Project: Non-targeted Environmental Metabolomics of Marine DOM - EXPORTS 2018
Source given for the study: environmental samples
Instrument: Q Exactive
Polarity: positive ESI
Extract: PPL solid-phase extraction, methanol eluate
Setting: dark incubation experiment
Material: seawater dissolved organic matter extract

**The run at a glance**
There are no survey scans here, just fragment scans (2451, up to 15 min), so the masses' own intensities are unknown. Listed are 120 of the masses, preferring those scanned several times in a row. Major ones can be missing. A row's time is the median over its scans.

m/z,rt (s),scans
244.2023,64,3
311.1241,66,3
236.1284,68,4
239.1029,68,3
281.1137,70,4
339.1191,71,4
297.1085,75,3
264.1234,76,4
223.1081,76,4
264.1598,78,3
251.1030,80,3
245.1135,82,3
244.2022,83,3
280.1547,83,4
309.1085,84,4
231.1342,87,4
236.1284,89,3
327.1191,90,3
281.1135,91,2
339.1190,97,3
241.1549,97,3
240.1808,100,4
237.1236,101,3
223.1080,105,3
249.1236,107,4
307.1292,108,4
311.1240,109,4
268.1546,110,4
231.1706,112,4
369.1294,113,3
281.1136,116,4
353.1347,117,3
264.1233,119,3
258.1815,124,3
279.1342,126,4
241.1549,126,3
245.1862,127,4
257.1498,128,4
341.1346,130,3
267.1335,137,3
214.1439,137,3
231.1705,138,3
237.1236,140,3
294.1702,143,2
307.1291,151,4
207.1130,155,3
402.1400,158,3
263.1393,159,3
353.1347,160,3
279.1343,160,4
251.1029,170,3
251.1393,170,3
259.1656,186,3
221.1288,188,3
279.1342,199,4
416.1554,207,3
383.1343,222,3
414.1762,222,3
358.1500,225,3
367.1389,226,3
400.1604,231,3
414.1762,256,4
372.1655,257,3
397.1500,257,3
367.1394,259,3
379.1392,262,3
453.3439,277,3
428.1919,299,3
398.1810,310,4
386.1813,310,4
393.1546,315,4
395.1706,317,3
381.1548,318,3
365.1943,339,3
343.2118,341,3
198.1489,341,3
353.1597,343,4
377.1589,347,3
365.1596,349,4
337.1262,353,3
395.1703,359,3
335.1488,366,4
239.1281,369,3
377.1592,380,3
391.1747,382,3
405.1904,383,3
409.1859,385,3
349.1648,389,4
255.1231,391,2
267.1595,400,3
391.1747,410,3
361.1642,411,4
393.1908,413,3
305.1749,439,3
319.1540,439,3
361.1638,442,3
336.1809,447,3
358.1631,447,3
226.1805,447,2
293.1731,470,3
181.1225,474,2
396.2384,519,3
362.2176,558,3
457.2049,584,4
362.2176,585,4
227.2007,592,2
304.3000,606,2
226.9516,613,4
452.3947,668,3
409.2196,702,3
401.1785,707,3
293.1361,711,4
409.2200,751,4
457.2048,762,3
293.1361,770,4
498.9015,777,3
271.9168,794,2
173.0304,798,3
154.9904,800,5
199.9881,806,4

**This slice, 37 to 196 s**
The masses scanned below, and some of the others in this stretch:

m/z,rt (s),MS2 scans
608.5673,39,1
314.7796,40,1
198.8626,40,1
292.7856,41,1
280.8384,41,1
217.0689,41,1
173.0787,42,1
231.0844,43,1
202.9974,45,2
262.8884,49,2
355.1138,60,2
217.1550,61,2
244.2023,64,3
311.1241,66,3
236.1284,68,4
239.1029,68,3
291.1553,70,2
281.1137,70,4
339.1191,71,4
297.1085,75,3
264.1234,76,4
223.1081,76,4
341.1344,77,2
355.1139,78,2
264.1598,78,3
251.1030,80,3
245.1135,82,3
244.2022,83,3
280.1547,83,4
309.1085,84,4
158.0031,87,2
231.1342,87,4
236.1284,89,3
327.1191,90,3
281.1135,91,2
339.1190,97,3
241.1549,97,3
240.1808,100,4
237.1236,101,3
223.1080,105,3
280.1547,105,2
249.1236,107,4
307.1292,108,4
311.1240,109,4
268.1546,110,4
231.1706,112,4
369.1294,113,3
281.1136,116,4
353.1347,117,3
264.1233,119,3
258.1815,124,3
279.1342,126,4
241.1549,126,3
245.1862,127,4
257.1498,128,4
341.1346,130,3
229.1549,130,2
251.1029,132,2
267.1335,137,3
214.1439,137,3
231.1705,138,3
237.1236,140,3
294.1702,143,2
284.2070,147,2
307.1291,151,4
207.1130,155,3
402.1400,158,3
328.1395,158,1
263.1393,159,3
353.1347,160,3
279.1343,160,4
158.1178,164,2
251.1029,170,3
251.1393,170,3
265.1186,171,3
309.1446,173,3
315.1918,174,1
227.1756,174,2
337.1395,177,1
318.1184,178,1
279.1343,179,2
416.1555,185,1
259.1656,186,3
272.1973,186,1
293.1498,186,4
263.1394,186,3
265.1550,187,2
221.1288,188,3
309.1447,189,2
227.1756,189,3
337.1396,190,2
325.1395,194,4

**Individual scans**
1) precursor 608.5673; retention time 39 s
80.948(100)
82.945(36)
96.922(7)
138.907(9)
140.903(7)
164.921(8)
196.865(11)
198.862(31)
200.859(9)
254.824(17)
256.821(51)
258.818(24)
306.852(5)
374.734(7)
Reads as inorganic or metal-containing ion. (p = 0.80)

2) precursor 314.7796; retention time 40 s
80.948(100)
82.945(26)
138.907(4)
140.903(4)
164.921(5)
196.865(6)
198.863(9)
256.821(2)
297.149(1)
Reads as inorganic or metal-containing ion. (p = 0.80)

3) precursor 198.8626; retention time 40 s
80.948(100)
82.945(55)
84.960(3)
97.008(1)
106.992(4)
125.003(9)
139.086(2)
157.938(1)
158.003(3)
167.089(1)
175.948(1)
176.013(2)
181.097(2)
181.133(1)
Reads as inorganic or metal-containing ion. (p = 0.80)

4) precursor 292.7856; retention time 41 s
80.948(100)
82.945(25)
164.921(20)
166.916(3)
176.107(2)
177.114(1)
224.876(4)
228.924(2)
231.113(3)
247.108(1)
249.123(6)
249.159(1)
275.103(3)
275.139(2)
Reads as inorganic or metal-containing ion. (p = 0.80)

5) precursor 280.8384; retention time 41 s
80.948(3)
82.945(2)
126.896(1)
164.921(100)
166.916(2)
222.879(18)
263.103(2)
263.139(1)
Reads as inorganic or metal-containing ion. (p = 0.80)

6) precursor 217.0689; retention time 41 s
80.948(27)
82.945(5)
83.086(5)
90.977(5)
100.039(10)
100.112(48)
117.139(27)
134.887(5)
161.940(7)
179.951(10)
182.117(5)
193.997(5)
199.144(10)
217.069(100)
Reads as inorganic or metal-containing ion. This scan alone may not settle the call. (p = 0.78)

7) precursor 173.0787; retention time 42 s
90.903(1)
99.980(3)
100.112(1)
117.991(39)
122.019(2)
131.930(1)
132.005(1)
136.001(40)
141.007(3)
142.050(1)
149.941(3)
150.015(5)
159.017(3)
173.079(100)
Ion formula probably C6H14NaO4+. This spectrum alone may not be enough to confirm it.

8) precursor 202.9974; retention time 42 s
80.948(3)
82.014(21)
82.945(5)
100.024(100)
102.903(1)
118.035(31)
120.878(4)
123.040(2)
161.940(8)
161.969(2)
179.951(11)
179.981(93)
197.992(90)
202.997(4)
Reads as magnesium adduct ion (MgC4H7N2O4S+). (p = 0.50)

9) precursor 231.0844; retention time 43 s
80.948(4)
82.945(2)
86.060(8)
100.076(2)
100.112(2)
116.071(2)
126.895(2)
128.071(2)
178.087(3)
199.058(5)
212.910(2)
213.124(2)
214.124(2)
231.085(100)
Ion formula probably C8H16NaO6+. This spectrum alone may not be enough to confirm it.

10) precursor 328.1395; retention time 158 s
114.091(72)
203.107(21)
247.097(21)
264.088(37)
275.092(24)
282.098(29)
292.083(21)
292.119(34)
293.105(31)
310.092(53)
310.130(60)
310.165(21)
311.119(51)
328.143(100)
Neutral losses: H2O to 310.130, 2 H2O to 292.119, C2H6O to 282.098. Fragments with one fitting formula: 114.091 C6H12NO+.

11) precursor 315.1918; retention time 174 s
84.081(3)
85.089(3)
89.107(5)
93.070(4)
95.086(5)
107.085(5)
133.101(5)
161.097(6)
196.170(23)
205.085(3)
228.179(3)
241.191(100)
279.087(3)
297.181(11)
Ion formula probably C15H27N2O5+. This spectrum alone may not be enough to confirm it. (p = 0.74).
Annotated peaks:
89.107 C4H13N2+
95.086 C7H11+
107.085 C8H11+
133.101 C10H13+ loss of C5H14N2O5
161.097 C11H13O+
196.170 C12H22NO+ loss of C3H5NO4
241.191 C13H25N2O2+ loss of C2H2O3
297.181 C15H25N2O4+ loss of H2O

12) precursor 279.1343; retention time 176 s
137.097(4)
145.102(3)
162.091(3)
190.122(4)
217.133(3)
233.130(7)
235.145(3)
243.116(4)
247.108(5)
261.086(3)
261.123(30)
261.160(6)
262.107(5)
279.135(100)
Ion formula C14H19N2O4+; adduct and structure open. (p = 0.95).
Annotated peaks:
137.097 C9H13O+ loss of C5H6N2O3
145.102 C11H13+ loss of C3H6N2O4
162.091 C10H12NO+ loss of C4H7NO3
190.122 C12H16NO+ loss of C2H3NO3
217.133 C13H17N2O+ loss of CH2O3
235.145 C13H19N2O2+ loss of CO2
247.108 C13H15N2O3+ loss of CH4O
261.123 C14H17N2O3+ loss of H2O
262.107 C14H16NO4+ loss of NH3
279.135 C14H19N2O4+ (precursor)

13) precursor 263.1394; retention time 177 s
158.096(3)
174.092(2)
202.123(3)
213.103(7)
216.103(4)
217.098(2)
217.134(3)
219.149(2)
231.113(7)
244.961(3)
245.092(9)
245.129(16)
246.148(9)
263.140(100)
Ion formula C14H19N2O3+; adduct and structure open. (p = 0.97).
Annotated peaks:
158.096 C11H12N+ loss of C3H7NO3
174.092 C11H12NO+ loss of C3H7NO2
202.123 C13H16NO+ loss of CH3NO2
213.103 C13H13N2O+
216.103 C13H14NO2+ loss of CH5NO
217.098 C12H13N2O2+ loss of C2H6O
217.134 C13H17N2O+ loss of CH2O2
219.149 C13H19N2O+ loss of CO2
231.113 C13H15N2O2+ loss of CH4O
245.129 C14H17N2O2+ loss of H2O
263.140 C14H19N2O3+ (precursor)

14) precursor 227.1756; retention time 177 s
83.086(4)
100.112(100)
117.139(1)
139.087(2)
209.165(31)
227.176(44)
Ion formula C12H23N2O2+; adduct and structure open. (p = 1.00).
Annotated peaks:
100.112 C6H14N+ loss of C6H9NO2
209.165 C12H21N2O+ loss of H2O
227.176 C12H23N2O2+ (precursor)

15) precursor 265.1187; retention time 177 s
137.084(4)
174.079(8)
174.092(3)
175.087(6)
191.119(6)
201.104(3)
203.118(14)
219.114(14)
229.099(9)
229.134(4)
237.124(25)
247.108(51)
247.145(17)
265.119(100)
Ion formula C13H17N2O4+; adduct and structure open. (p = 0.99).
Annotated peaks:
174.079 C10H10N2O+•
174.092 C11H12NO+ loss of C2H5NO3
175.087 C10H11N2O+ loss of C3H6O3
191.119 C11H15N2O+ loss of C2H2O3
203.118 C12H15N2O+ loss of CH2O3
237.124 C12H17N2O3+ loss of CO
247.108 C13H15N2O3+ loss of H2O
265.119 C13H17N2O4+ (precursor)

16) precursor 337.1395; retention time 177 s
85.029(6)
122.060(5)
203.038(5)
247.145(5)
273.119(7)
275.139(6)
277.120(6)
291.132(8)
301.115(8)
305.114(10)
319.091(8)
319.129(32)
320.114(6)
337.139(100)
Likely formula C16H20N2O6 ([M+H]+, ion C16H21N2O6+). (p = 0.71).
Annotated peaks:
85.029 C4H5O2+
122.060 C7H8NO+
275.139 C15H19N2O3+ loss of CH2O3
305.114 C15H17N2O5+ loss of CH4O
319.129 C16H19N2O5+ loss of H2O
320.114 C16H18NO6+ loss of NH3
337.139 C16H21N2O6+ (precursor)

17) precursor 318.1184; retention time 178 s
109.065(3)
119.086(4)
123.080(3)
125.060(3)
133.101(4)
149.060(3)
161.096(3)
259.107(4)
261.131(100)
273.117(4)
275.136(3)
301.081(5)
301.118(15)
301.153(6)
Ion formula probably C13H20NO8+. This spectrum alone may not be enough to confirm it. Some main peaks are unassigned, so the spectrum may be mixed.

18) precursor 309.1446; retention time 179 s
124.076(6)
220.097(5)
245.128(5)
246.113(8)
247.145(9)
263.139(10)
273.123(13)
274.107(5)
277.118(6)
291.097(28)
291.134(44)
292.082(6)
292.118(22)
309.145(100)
Ion formula C15H21N2O5+; adduct and structure open. (p = 0.99).
Annotated peaks:
124.076 C7H10NO+ loss of C8H11NO4
220.097 C12H14NO3+ loss of C3H7NO2
245.128 C14H17N2O2+ loss of CH2O2 + H2O
246.113 C14H16NO3+ loss of CH5NO2
247.145 C14H19N2O2+ loss of CH2O3
263.139 C14H19N2O3+ loss of CH2O2
273.123 C15H17N2O3+ loss of 2 H2O
274.107 C15H16NO4+ loss of H2O + NH3
277.118 C14H17N2O4+ loss of CH4O
291.134 C15H19N2O4+ loss of H2O
292.118 C15H18NO5+ loss of NH3
309.145 C15H21N2O5+ (precursor)

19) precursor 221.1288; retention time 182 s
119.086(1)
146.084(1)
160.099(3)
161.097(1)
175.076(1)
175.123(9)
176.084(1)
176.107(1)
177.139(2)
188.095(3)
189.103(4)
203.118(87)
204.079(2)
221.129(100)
Likely formula C12H16N2O2 ([M+H]+, ion C12H17N2O2+). (p = 0.80).
Annotated peaks:
175.123 C11H15N2+ loss of CH2O2
189.103 C11H13N2O+ loss of CH4O
203.118 C12H15N2O+ loss of H2O
221.129 C12H17N2O2+ (precursor)

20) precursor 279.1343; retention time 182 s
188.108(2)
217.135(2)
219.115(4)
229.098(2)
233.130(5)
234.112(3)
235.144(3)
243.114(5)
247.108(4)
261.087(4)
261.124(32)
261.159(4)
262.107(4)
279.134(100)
Ion formula C14H19N2O4+; adduct and structure open. (p = 0.95).
Annotated peaks:
188.108 C12H14NO+ loss of C2H5NO3
217.135 C13H17N2O+ loss of CH2O3
234.112 C13H16NO3+ loss of CH3NO
235.144 C13H19N2O2+ loss of CO2
247.108 C13H15N2O3+ loss of CH4O
261.124 C14H17N2O3+ loss of H2O
262.107 C14H16NO4+ loss of NH3
279.134 C14H19N2O4+ (precursor)

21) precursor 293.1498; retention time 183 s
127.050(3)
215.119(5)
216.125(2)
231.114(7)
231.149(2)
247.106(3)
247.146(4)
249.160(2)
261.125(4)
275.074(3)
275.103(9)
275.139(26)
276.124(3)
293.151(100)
Ion formula C15H21N2O4+; adduct and structure open. (p = 0.99).
Annotated peaks:
127.050 C5H7N2O2+ loss of C10H14O2
215.119 C13H15N2O+ loss of C2H6O3
231.114 C13H15N2O2+ loss of C2H6O2
231.149 C14H19N2O+ loss of CH2O3
249.160 C14H21N2O2+ loss of CO2
275.139 C15H19N2O3+ loss of H2O
276.124 C15H18NO4+ loss of NH3
293.151 C15H21N2O4+ (precursor)

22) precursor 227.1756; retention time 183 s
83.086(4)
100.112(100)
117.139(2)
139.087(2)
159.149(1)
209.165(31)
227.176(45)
Ion formula C12H23N2O2+; adduct and structure open. (p = 1.00).
Annotated peaks:
83.086 C6H11+ loss of C6H12N2O2
100.112 C6H14N+ loss of C6H9NO2
209.165 C12H21N2O+ loss of H2O
227.176 C12H23N2O2+ (precursor)

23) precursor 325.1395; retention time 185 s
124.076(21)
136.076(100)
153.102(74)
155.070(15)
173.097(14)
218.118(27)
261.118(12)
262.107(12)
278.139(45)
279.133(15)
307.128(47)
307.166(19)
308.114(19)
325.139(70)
Ion formula C15H21N2O6+; adduct and structure open. (p = 0.99).
Annotated peaks:
124.076 C7H10NO+
136.076 C8H10NO+ loss of C7H11NO5
153.102 C8H13N2O+ loss of C7H8O5
155.070 C8H11O3+ loss of C7H10N2O3
173.097 C12H13O+ loss of C3H8N2O5
218.118 C13H16NO2+ loss of C2H5NO4
262.107 C14H16NO4+ loss of CH5NO2
308.114 C15H18NO6+ loss of NH3
325.139 C15H21N2O6+ (precursor)

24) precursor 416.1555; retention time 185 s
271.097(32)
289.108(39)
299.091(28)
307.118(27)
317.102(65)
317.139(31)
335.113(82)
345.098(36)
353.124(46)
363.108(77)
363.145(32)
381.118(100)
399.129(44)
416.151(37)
Ion formula C18H26NO10+; adduct and structure open. (p = 1.00).
Annotated peaks:
271.097 C16H15O4+
289.108 C16H17O5+
299.091 C17H15O5+
307.118 C16H19O6+ loss of C2H7NO4
317.102 C17H17O6+
335.113 C17H19O7+
345.098 C18H17O7+
353.124 C17H21O8+ loss of CH5NO2
363.108 C18H19O8+ loss of 2 H2O + NH3
381.118 C18H21O9+ loss of H2O + NH3
399.129 C18H23O10+ loss of NH3
416.151 C18H26NO10+ (precursor)

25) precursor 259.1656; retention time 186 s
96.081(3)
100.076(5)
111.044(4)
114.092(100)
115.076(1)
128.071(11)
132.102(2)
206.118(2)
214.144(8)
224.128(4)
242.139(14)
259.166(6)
Ion formula C12H23N2O4+; adduct and structure open. (p = 1.00).
Annotated peaks:
100.076 C5H10NO+ loss of C7H13NO3
111.044 C6H7O2+ loss of C6H16N2O2
114.092 C6H12NO+ loss of C6H11NO3
128.071 C6H10NO2+ loss of C6H13NO2
214.144 C11H20NO3+ loss of CH3NO
224.128 C12H18NO3+ loss of H2O + NH3
242.139 C12H20NO4+ loss of NH3
259.166 C12H23N2O4+ (precursor)

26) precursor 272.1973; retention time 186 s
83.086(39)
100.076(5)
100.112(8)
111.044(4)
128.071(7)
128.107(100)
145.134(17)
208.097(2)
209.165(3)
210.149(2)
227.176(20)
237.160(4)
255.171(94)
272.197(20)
Ion formula C13H26N3O3+; adduct and structure open. (p = 0.96).
Annotated peaks:
83.086 C6H11+ loss of C7H15N3O3
100.076 C5H10NO+ loss of C8H16N2O2
100.112 C6H14N+ loss of C7H12N2O3
128.071 C6H10NO2+ loss of C7H16N2O
128.107 C7H14NO+ loss of C6H12N2O2
145.134 C7H17N2O+ loss of C6H9NO2
227.176 C12H23N2O2+ loss of CH3NO
255.171 C13H23N2O3+ loss of NH3
272.197 C13H26N3O3+ (precursor)

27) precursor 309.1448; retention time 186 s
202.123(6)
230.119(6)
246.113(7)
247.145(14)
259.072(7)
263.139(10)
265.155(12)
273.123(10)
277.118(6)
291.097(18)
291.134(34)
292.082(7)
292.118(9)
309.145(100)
Ion formula C15H21N2O5+; adduct and structure open. (p = 1.00).
Annotated peaks:
202.123 C13H16NO+ loss of C2H5NO4
230.119 C14H16NO2+ loss of CH5NO3
246.113 C14H16NO3+ loss of CH5NO2
247.145 C14H19N2O2+ loss of CH2O3
263.139 C14H19N2O3+ loss of CH2O2
265.155 C14H21N2O3+ loss of CO2
273.123 C15H17N2O3+ loss of 2 H2O
277.118 C14H17N2O4+ loss of CH4O
291.134 C15H19N2O4+ loss of H2O
292.118 C15H18NO5+ loss of NH3
309.145 C15H21N2O5+ (precursor)

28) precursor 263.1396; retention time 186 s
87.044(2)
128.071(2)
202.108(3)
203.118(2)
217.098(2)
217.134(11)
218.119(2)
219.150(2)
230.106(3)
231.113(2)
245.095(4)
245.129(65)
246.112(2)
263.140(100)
Ion formula C14H19N2O3+; adduct and structure open. (p = 1.00).
Annotated peaks:
217.134 C13H17N2O+ loss of CH2O2
245.129 C14H17N2O2+ loss of H2O
263.140 C14H19N2O3+ (precursor)

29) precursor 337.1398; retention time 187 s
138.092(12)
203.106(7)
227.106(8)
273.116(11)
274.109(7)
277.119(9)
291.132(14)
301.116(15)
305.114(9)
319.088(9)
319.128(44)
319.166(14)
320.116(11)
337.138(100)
Ion formula C16H21N2O6+; adduct and structure open. (p = 0.99).
Annotated peaks:
138.092 C8H12NO+ loss of C8H9NO5
203.106 C13H15O2+ loss of C3H6N2O4
227.106 C15H15O2+ loss of CH6N2O4
277.119 C14H17N2O4+ loss of C2H4O2
305.114 C15H17N2O5+ loss of CH4O
319.128 C16H19N2O5+ loss of H2O
337.138 C16H21N2O6+ (precursor)

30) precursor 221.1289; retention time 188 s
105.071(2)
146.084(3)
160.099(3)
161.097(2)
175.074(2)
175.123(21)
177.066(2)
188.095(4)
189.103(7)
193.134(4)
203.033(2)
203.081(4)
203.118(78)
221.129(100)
Likely formula C12H16N2O2 ([M+H]+, ion C12H17N2O2+). (p = 0.75).
Annotated peaks:
175.123 C11H15N2+ loss of CH2O2
189.103 C11H13N2O+ loss of CH4O
193.134 C11H17N2O+ loss of CO
203.118 C12H15N2O+ loss of H2O
221.129 C12H17N2O2+ (precursor)

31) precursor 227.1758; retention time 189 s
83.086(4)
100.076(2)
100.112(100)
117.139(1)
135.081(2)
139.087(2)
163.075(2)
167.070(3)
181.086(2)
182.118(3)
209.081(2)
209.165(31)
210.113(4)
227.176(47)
Ion formula C12H23N2O2+; adduct and structure open. (p = 1.00).
Annotated peaks:
100.112 C6H14N+ loss of C6H9NO2
209.165 C12H21N2O+ loss of H2O
227.176 C12H23N2O2+ (precursor)

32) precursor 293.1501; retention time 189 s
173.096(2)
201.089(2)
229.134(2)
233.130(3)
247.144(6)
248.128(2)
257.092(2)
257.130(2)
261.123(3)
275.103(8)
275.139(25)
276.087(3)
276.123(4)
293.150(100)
Ion formula C15H21N2O4+; adduct and structure open. (p = 1.00).
Annotated peaks:
173.096 C12H13O+ loss of C3H8N2O3
229.134 C14H17N2O+ loss of CH2O2 + H2O
247.144 C14H19N2O2+ loss of CH2O2
248.128 C14H18NO3+ loss of CH3NO
261.123 C14H17N2O3+ loss of CH4O
275.139 C15H19N2O3+ loss of H2O
276.123 C15H18NO4+ loss of NH3
293.150 C15H21N2O4+ (precursor)

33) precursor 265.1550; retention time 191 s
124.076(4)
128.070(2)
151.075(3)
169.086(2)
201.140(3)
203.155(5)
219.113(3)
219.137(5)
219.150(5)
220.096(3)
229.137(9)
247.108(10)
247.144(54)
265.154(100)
Ion formula C14H21N2O3+; adduct and structure open. (p = 1.00).
Annotated peaks:
124.076 C7H10NO+ loss of C7H11NO2
128.070 C6H10NO2+ loss of C8H11NO
151.075 C9H11O2+ loss of C5H10N2O
169.086 C9H13O3+ loss of C5H8N2
203.155 C13H19N2+ loss of CH2O3
219.113 C12H15N2O2+ loss of C2H6O
219.150 C13H19N2O+ loss of CH2O2
247.144 C14H19N2O2+ loss of H2O
265.154 C14H21N2O3+ (precursor)

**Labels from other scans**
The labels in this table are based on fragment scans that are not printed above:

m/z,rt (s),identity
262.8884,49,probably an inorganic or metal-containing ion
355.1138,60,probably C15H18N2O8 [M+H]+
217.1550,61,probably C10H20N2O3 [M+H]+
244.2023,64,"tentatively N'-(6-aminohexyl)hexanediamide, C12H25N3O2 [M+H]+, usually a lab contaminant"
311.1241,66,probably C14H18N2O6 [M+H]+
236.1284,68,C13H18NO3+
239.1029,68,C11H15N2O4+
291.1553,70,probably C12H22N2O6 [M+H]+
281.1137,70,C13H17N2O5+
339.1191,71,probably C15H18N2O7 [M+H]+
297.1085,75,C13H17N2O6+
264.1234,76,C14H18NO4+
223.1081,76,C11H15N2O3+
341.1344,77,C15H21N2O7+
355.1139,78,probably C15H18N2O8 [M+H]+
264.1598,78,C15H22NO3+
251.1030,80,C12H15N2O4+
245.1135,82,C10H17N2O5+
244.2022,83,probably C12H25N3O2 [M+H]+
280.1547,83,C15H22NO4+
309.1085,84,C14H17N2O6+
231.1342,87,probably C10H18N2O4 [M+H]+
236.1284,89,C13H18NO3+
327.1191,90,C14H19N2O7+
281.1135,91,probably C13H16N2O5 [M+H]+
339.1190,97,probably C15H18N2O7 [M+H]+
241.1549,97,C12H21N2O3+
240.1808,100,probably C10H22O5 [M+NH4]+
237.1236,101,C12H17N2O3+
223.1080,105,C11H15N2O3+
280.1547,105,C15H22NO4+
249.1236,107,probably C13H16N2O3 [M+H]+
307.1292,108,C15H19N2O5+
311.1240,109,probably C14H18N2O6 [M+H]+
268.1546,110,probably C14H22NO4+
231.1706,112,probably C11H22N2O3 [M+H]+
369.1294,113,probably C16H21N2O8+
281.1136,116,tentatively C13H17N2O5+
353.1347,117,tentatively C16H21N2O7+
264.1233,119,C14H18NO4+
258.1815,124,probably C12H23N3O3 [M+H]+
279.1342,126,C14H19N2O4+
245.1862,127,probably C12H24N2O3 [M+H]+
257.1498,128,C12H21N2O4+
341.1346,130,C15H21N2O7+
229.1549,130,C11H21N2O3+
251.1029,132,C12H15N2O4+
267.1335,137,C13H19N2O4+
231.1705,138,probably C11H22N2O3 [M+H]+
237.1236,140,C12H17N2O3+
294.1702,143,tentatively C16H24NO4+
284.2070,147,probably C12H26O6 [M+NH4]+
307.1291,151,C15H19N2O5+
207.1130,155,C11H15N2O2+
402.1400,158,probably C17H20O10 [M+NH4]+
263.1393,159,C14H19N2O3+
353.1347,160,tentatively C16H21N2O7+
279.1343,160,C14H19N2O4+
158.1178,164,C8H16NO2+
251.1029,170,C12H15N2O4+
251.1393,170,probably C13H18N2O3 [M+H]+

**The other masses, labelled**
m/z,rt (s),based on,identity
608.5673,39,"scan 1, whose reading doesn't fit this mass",unassigned
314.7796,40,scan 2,probably an inorganic or metal-containing ion
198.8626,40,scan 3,probably an inorganic or metal-containing ion
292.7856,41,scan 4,probably an inorganic or metal-containing ion
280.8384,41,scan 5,probably an inorganic or metal-containing ion
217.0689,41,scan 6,probably an inorganic or metal-containing ion
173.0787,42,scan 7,tentatively C6H14NaO4+
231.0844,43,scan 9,tentatively C8H16NaO6+
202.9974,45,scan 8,probably a magnesium adduct ion
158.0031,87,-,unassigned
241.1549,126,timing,probably [M+H-NH3]+ of the molecule that gives 258.1815 (C12H23N3O3)
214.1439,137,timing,probably [M+H-NH3]+ of the molecule that gives 231.1705 (C11H22N2O3)
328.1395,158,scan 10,unassigned
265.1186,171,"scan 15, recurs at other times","C13H17N2O4+ (perhaps background, or a peak's tail)"
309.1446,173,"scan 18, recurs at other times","C15H21N2O5+ (perhaps background, or a peak's tail)"
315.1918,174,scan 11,tentatively C15H27N2O5+
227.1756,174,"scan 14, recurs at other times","C12H23N2O2+ (perhaps background, or a peak's tail)"
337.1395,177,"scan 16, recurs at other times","probably C16H20N2O6 [M+H]+ (perhaps background, or a peak's tail)"
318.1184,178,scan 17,tentatively C13H20NO8+ (the spectrum may be mixed)
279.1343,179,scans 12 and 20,C14H19N2O4+
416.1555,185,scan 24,C18H26NO10+
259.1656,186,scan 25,C12H23N2O4+
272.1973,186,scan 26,C13H26N3O3+
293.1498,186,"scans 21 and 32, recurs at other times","C15H21N2O4+ (perhaps background, or a peak's tail)"
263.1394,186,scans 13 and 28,C14H19N2O3+
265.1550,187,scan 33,C14H21N2O3+
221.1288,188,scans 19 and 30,probably C12H16N2O2 [M+H]+
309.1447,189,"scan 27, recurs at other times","C15H21N2O5+ (perhaps background, or a peak's tail)"
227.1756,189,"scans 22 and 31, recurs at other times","C12H23N2O2+ (perhaps background, or a peak's tail)"
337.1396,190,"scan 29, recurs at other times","C16H21N2O6+ (perhaps background, or a peak's tail)"
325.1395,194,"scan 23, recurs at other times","C15H21N2O6+ (perhaps background, or a peak's tail)"

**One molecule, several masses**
- At 124 s, 2 masses probably come from one molecule, C12H23N3O3: 258.1815 [M+H]+ and 241.1549 [M+H-NH3]+.
- At 138 s, 2 masses probably come from one molecule, C11H22N2O3: 231.1705 [M+H]+ and 214.1439 [M+H-NH3]+.